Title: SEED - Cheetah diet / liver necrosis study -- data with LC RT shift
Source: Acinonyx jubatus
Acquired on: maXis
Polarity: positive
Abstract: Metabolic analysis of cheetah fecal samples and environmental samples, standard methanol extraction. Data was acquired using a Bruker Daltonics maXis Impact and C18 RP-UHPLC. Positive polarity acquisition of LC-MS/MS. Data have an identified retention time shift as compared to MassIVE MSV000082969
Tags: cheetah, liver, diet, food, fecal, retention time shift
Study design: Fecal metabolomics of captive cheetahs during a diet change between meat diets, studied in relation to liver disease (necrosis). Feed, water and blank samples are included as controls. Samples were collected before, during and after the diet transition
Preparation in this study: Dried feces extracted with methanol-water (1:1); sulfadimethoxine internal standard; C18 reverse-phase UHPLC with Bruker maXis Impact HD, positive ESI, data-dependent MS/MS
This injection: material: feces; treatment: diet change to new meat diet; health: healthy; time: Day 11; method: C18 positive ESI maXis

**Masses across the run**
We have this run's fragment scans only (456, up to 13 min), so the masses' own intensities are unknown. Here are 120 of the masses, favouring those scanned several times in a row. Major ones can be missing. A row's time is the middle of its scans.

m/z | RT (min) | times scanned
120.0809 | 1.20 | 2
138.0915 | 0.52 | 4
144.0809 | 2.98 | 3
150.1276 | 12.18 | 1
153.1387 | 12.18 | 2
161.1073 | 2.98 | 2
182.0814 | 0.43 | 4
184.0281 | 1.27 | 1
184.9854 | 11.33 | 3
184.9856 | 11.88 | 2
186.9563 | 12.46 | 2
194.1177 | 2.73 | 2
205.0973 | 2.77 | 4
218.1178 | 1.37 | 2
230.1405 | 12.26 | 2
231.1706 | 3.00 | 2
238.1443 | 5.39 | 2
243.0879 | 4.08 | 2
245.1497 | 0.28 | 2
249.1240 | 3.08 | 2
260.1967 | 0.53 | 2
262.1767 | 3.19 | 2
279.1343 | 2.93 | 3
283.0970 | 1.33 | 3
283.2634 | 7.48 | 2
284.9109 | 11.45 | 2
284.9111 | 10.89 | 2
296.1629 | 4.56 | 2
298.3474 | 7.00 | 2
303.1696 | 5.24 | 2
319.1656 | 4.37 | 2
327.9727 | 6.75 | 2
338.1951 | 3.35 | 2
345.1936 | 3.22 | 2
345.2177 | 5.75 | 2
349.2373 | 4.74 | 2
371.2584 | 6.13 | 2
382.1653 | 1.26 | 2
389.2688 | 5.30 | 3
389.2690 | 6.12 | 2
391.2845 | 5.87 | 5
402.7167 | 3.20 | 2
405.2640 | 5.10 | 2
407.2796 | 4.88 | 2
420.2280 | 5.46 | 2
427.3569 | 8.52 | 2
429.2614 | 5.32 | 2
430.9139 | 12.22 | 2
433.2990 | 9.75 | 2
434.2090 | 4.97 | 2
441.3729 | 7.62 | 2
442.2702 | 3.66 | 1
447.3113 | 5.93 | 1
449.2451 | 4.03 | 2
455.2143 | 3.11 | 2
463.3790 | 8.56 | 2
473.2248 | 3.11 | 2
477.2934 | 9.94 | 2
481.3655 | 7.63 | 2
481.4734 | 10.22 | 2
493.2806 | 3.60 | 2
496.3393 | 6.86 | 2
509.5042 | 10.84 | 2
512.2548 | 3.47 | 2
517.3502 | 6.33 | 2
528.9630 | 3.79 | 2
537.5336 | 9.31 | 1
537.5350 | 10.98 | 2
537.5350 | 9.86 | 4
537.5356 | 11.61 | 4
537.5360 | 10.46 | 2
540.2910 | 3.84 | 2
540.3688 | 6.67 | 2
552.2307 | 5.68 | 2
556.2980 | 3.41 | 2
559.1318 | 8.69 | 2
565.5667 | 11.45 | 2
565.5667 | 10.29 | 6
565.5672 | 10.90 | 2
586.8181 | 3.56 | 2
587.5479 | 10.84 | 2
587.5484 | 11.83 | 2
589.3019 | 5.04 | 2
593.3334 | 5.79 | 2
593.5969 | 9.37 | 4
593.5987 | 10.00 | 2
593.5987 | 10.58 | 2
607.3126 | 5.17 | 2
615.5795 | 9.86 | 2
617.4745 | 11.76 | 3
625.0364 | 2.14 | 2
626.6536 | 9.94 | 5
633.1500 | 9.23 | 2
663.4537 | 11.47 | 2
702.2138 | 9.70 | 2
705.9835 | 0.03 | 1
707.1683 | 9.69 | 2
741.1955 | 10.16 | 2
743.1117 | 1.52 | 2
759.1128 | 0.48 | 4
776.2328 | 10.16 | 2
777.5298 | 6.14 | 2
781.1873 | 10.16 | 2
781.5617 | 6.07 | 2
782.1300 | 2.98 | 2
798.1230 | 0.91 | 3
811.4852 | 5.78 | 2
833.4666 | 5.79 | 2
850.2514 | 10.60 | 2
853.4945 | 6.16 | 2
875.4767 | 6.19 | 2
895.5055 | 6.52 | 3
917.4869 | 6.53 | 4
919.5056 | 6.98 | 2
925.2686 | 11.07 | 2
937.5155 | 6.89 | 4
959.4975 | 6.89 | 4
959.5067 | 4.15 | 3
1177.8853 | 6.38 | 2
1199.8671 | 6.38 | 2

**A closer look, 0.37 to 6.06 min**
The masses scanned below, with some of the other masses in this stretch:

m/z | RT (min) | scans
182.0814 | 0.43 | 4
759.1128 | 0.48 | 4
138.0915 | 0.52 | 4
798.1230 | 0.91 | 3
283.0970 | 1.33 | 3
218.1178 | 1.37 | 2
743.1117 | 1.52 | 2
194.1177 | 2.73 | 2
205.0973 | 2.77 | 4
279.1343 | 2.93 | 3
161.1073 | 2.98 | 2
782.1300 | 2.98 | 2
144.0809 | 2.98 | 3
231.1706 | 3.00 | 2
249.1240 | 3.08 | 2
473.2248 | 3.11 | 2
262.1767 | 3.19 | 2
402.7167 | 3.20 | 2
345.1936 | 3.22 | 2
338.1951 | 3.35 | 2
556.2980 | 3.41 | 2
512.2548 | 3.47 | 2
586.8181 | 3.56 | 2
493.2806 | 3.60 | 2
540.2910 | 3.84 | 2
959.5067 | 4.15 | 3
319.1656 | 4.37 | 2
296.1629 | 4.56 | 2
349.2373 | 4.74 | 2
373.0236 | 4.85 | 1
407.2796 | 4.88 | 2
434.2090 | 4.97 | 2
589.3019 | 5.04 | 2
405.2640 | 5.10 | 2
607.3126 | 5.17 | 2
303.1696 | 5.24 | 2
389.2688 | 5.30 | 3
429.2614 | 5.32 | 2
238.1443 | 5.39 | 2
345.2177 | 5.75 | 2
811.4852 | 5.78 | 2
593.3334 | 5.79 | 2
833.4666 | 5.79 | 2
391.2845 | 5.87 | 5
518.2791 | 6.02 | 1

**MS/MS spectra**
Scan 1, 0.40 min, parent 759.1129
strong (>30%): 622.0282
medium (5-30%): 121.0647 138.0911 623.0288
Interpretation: Fragments with one fitting formula: 138.0911 C8H12NO+, 121.0647 C8H9O+. Formula: undetermined. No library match.

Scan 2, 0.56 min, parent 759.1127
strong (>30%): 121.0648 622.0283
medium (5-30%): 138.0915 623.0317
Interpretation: Fragments with one fitting formula: 138.0915 C8H12NO+, 121.0648 C8H9O+. Formula: undetermined. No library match.

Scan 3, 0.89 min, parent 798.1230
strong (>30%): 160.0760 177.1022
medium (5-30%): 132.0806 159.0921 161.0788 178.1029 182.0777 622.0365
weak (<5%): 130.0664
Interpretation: Fragments with one fitting formula: 159.0921 C10H11N2+, 132.0806 C9H10N+. Formula: undetermined. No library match.

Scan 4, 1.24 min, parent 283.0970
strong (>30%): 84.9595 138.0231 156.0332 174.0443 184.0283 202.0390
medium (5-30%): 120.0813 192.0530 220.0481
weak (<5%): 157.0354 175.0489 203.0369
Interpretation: Probably not a sample metabolite as such: calcium adduct ion, CaC11H19N2O4+.

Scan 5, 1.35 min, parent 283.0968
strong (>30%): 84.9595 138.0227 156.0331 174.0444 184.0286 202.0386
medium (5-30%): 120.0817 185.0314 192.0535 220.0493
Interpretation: Probably not a sample metabolite as such: calcium adduct ion, CaC11H19N2O4+.

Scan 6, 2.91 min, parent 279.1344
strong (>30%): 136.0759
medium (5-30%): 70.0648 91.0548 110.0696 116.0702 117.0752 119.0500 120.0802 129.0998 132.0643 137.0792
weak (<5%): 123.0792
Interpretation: [M+H]+ of C14H18N2O4; a weak lead is tyrosyl-proline, NC(Cc1ccc(O)cc1)C(=O)N1CCCC1C(=O)O or something close to it. Class: Carboxylic acids and derivatives.
Peaks: 70.0648 = C4H8N+ | 91.0548 = C7H7+ | 116.0702 = C5H10NO2+ | 119.0500 = C8H7O+ | 120.0802 = C8H10N+ | 136.0759 = C8H10NO+

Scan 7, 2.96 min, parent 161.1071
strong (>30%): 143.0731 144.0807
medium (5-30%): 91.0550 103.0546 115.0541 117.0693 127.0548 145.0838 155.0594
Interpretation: [M+H]+ of C10H12N2, probably Tryptamine, NCCc1c[nH]c2ccccc12. Class: Indoles and derivatives.
Ranked candidates for C10H12N2 [M+H]+: Tryptamine, NCCc1c[nH]c2ccccc12: 0.83 | not listed: 0.17
Peaks: 91.0550 = C7H7+ | 103.0546 = C8H7+ | 115.0541 = C9H7+ | 117.0693 = C9H9+ | 143.0731 = C10H9N+• | 144.0807 = C10H10N+

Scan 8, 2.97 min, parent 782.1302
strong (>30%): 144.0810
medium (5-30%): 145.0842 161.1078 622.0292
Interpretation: Fragments with one fitting formula: 161.1078 C10H13N2+, 144.0810 C10H10N+. Formula: undetermined. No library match.

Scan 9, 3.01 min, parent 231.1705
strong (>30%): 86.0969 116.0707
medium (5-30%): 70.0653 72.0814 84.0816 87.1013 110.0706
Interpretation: [M+H]+ of C11H22N2O3; a weak lead is H-Ile-Val-OH, CCC(C)C(N)C(=O)NC(C(=O)O)C(C)C or something close to it. Class: Carboxylic acids and derivatives.
Ranked candidates for C11H22N2O3 [M+H]+: H-Ile-Val-OH, CCC(C)C(N)C(=O)NC(C(=O)O)C(C)C: 0.11 | Leucylvaline, CC(C)CC(N)C(=O)NC(C(=O)O)C(C)C: 0.09 | not listed: 0.80
Peaks: 70.0653 = C4H8N+ | 72.0814 = C4H10N+ | 84.0816 = C5H10N+ | 86.0969 = C5H12N+ | 116.0707 = C5H10NO2+

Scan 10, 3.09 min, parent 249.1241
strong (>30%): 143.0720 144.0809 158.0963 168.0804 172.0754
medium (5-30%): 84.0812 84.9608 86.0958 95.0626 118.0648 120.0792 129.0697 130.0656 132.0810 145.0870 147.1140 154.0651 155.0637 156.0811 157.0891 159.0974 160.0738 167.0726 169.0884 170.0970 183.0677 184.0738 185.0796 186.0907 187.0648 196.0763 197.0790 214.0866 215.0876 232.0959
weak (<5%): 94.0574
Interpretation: Ion C13H17N2O3+, likely [M+H]+ of C13H16N2O3; structure open.
Ranked candidates for C13H16N2O3 [M+H]+: 2-amino-3-[2-(2-hydroxyethyl)-1H-indol-3-yl]propanoic acid, NC(Cc1c(CCO)[nH]c2ccccc12)C(=O)O: 0.26 | NC(CC12COCC1Nc1ccccc12)C(=O)O: 0.06 | NC(CC12CCOC1Nc1ccccc12)C(=O)O: 0.04 | NC(CC12OCCC1Nc1ccccc12)C(=O)O: 0.04 | not listed: 0.60
Peaks: 84.0812 = C5H10N+ | 86.0958 = C5H12N+ | 118.0648 = C8H8N+ | 129.0697 = C10H9+ | 130.0656 = C9H8N+ | 132.0810 = C9H10N+ | 144.0809 = C10H10N+ | 154.0651 = C11H8N+ | 156.0811 = C11H10N+ | 158.0963 = C11H12N+ | 167.0726 = C12H9N+• | 168.0804 = C12H10N+ | 169.0884 = C12H11N+• | 170.0970 = C12H12N+ | 172.0754 = C11H10NO+ | 183.0677 = C12H9NO+• | 186.0907 = C12H12NO+ | 196.0763 = C13H10NO+ | 214.0866 = C13H12NO2+

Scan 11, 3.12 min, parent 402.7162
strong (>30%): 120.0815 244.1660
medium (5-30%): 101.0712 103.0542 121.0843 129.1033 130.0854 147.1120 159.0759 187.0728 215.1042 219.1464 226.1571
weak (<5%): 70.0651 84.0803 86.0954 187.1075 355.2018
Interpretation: Fragments with one fitting formula: 103.0542 C8H7+, 101.0712 C4H9N2O+. Formula: undetermined. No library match.

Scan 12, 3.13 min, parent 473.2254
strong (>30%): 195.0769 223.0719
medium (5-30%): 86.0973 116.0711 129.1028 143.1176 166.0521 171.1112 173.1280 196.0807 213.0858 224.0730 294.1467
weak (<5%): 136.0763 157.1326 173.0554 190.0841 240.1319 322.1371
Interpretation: Fragments with one fitting formula: 143.1176 C7H15N2O+, 129.1028 C6H13N2O+, 116.0711 C5H10NO2+. Formula: undetermined. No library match.

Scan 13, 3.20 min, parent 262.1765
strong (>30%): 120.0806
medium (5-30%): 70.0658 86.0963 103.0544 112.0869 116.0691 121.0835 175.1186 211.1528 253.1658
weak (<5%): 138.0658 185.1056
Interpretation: Ion formula probably C11H24N3O4+. This ion alone may not settle the call.
Peaks: 70.0658 = C4H8N+ | 86.0963 = C5H12N+ | 103.0544 = C8H7+ | 112.0869 = C5H10N3+ | 120.0806 = C8H10N+ | 138.0658 = C6H8N3O+

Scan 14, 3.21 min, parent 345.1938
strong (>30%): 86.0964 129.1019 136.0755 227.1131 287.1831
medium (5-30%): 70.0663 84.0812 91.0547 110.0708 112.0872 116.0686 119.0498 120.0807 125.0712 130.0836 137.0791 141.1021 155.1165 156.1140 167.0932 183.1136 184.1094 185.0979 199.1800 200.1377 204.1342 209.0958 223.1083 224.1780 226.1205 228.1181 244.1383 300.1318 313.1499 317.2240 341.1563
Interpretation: Fragments with one fitting formula: 167.0932 C7H11N4O+, 141.1021 C7H13N2O+, 136.0755 C8H10NO+, 129.1019 C6H13N2O+, 125.0712 C6H9N2O+, 120.0807 C8H10N+, 112.0872 C5H10N3+, 91.0547 C7H7+, 86.0964 C5H12N+, 84.0812 C5H10N+. Formula: undetermined. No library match.

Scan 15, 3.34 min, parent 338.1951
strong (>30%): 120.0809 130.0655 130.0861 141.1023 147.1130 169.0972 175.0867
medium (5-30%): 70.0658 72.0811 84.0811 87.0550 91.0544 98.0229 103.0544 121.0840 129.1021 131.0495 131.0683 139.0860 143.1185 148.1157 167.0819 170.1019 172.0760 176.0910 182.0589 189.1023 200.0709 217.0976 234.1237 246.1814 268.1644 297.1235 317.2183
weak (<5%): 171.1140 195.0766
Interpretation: Fragments with one fitting formula: 147.1130 C6H15N2O2+, 143.1185 C7H15N2O+, 141.1023 C7H13N2O+, 130.0861 C6H12NO2+, 130.0655 C9H8N+, 129.1021 C6H13N2O+, 120.0809 C8H10N+, 103.0544 C8H7+, 91.0544 C7H7+, 87.0550 C3H7N2O+, 84.0811 C5H10N+, 72.0811 C4H10N+. Formula: undetermined. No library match.

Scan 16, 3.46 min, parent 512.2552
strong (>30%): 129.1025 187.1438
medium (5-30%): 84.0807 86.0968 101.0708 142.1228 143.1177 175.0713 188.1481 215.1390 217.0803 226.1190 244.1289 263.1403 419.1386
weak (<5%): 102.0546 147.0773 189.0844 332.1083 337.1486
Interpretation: Fragments with one fitting formula: 143.1177 C7H15N2O+, 142.1228 C8H16NO+, 129.1025 C6H13N2O+, 101.0708 C4H9N2O+, 86.0968 C5H12N+, 84.0807 C5H10N+. Formula: undetermined. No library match.

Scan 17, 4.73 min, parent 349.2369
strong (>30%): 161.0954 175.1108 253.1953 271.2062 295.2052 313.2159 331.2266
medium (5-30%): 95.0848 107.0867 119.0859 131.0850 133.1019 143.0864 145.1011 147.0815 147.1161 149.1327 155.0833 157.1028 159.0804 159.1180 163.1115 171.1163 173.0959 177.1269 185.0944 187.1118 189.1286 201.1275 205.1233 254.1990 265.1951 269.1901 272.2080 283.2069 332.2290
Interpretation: Ion C21H33O4+, likely [M+H]+ of C21H32O4; structure open. Class: Steroids and steroid derivatives.
Ranked candidates for C21H32O4 [M+H]+: CC(=O)C1(O)CCC2C3CCC4CC(O)CCC4(C)C3C(=O)CC21C: 0.44 | Alfadolone, CC12CC(=O)C3C(CCC4CC(O)CCC43C)C1CCC2C(=O)CO: 0.30 | CC(=O)C1(O)CCC2C3CC(=O)C4CC(O)CCC4(C)C3CCC21C: 0.06 | not listed: 0.20
Peaks: 95.0848 = C7H11+ | 119.0859 = C9H11+ | 131.0850 = C10H11+ | 133.1019 = C10H13+ | 143.0864 = C11H11+ | 145.1011 = C11H13+ | 147.0815 = C10H11O+ | 147.1161 = C11H15+ | 149.1327 = C11H17+ | 159.0804 = C11H11O+ | 161.0954 = C11H13O+ | 163.1115 = C11H15O+ | 171.1163 = C13H15+ | 173.0959 = C12H13O+ | 177.1269 = C12H17O+ | 187.1118 = C13H15O+ | 201.1275 = C14H17O+ | 205.1233 = C13H17O2+ | 253.1953 = C19H25+ | 265.1951 = C20H25+ | 269.1901 = C19H25O+ | 271.2062 = C19H27O+ | 295.2052 = C21H27O+ | 313.2159 = C21H29O2+ | 331.2266 = C21H31O3+

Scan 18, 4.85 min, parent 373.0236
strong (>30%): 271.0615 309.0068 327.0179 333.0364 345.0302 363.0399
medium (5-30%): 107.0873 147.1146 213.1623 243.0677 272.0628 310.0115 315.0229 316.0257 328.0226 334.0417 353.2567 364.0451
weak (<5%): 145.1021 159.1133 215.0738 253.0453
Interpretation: Mass differences fit CH2O2 to 327.0179, CH2O2 + H2O to 309.0068. Formula: undetermined. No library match.

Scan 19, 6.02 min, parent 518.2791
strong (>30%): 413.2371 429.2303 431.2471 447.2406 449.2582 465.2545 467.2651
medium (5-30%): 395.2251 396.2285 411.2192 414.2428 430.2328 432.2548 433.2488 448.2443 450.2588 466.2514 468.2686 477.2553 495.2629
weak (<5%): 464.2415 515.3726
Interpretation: Ranked ion formulas (unconfirmed): C25H44NO8S+, score 0.23. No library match.

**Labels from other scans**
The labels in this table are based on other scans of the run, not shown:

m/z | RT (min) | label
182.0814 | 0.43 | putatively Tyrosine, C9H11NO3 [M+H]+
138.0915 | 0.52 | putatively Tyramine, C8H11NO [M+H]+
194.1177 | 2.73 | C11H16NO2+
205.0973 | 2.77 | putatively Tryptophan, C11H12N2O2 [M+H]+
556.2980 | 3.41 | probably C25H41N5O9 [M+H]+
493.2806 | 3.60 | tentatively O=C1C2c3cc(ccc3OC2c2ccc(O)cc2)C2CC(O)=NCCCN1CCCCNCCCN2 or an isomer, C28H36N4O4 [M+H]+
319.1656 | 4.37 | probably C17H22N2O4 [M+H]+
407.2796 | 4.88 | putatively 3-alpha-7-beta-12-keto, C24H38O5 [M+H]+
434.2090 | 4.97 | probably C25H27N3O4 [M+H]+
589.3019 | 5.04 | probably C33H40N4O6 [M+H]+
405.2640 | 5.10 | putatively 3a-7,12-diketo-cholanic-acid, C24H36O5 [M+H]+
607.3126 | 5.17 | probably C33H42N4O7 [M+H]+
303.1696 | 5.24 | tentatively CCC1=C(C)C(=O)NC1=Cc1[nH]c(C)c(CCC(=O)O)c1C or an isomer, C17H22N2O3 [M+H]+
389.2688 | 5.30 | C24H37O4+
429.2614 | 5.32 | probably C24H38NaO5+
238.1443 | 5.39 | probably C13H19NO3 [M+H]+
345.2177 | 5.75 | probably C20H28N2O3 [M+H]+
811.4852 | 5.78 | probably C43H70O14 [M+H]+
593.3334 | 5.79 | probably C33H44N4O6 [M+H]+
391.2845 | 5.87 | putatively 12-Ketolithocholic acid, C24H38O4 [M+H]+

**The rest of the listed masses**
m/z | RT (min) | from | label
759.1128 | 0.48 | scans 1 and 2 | unlabelled
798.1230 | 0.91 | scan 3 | unlabelled
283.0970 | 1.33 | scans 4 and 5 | probably a calcium adduct ion
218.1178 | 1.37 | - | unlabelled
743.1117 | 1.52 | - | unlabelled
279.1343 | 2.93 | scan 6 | tentatively tyrosyl-proline or an isomer, C14H18N2O4 [M+H]+
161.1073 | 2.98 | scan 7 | likely Tryptamine, C10H12N2 [M+H]+
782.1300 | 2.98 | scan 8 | unlabelled
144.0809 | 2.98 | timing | probably [M+H-NH3]+ of the molecule that gives 161.1073 (likely Tryptamine)
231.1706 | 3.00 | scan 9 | tentatively H-Ile-Val-OH or an isomer, C11H22N2O3 [M+H]+
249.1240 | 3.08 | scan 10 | probably C13H16N2O3 [M+H]+
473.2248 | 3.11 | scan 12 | unlabelled
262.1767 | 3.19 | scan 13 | tentatively C11H24N3O4+
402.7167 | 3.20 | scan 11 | unlabelled
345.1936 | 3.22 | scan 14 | unlabelled
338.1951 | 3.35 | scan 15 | unlabelled
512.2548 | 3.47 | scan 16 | unlabelled
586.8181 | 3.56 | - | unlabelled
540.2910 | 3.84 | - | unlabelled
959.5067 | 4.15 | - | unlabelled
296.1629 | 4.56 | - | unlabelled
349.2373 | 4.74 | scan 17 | probably C21H32O4 [M+H]+
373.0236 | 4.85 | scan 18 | unlabelled
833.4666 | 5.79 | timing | probably [M+Na]+ of the molecule that gives 811.4852 (C43H70O14)
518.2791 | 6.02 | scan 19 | unlabelled

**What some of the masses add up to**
- At 2.98 min, 2 masses probably come from one molecule, likely Tryptamine (C10H12N2): 161.1073 [M+H]+ and 144.0809 [M+H-NH3]+.
- At 5.78 min, 2 masses probably come from one molecule, C43H70O14: 811.4852 [M+H]+ and 833.4666 [M+Na]+.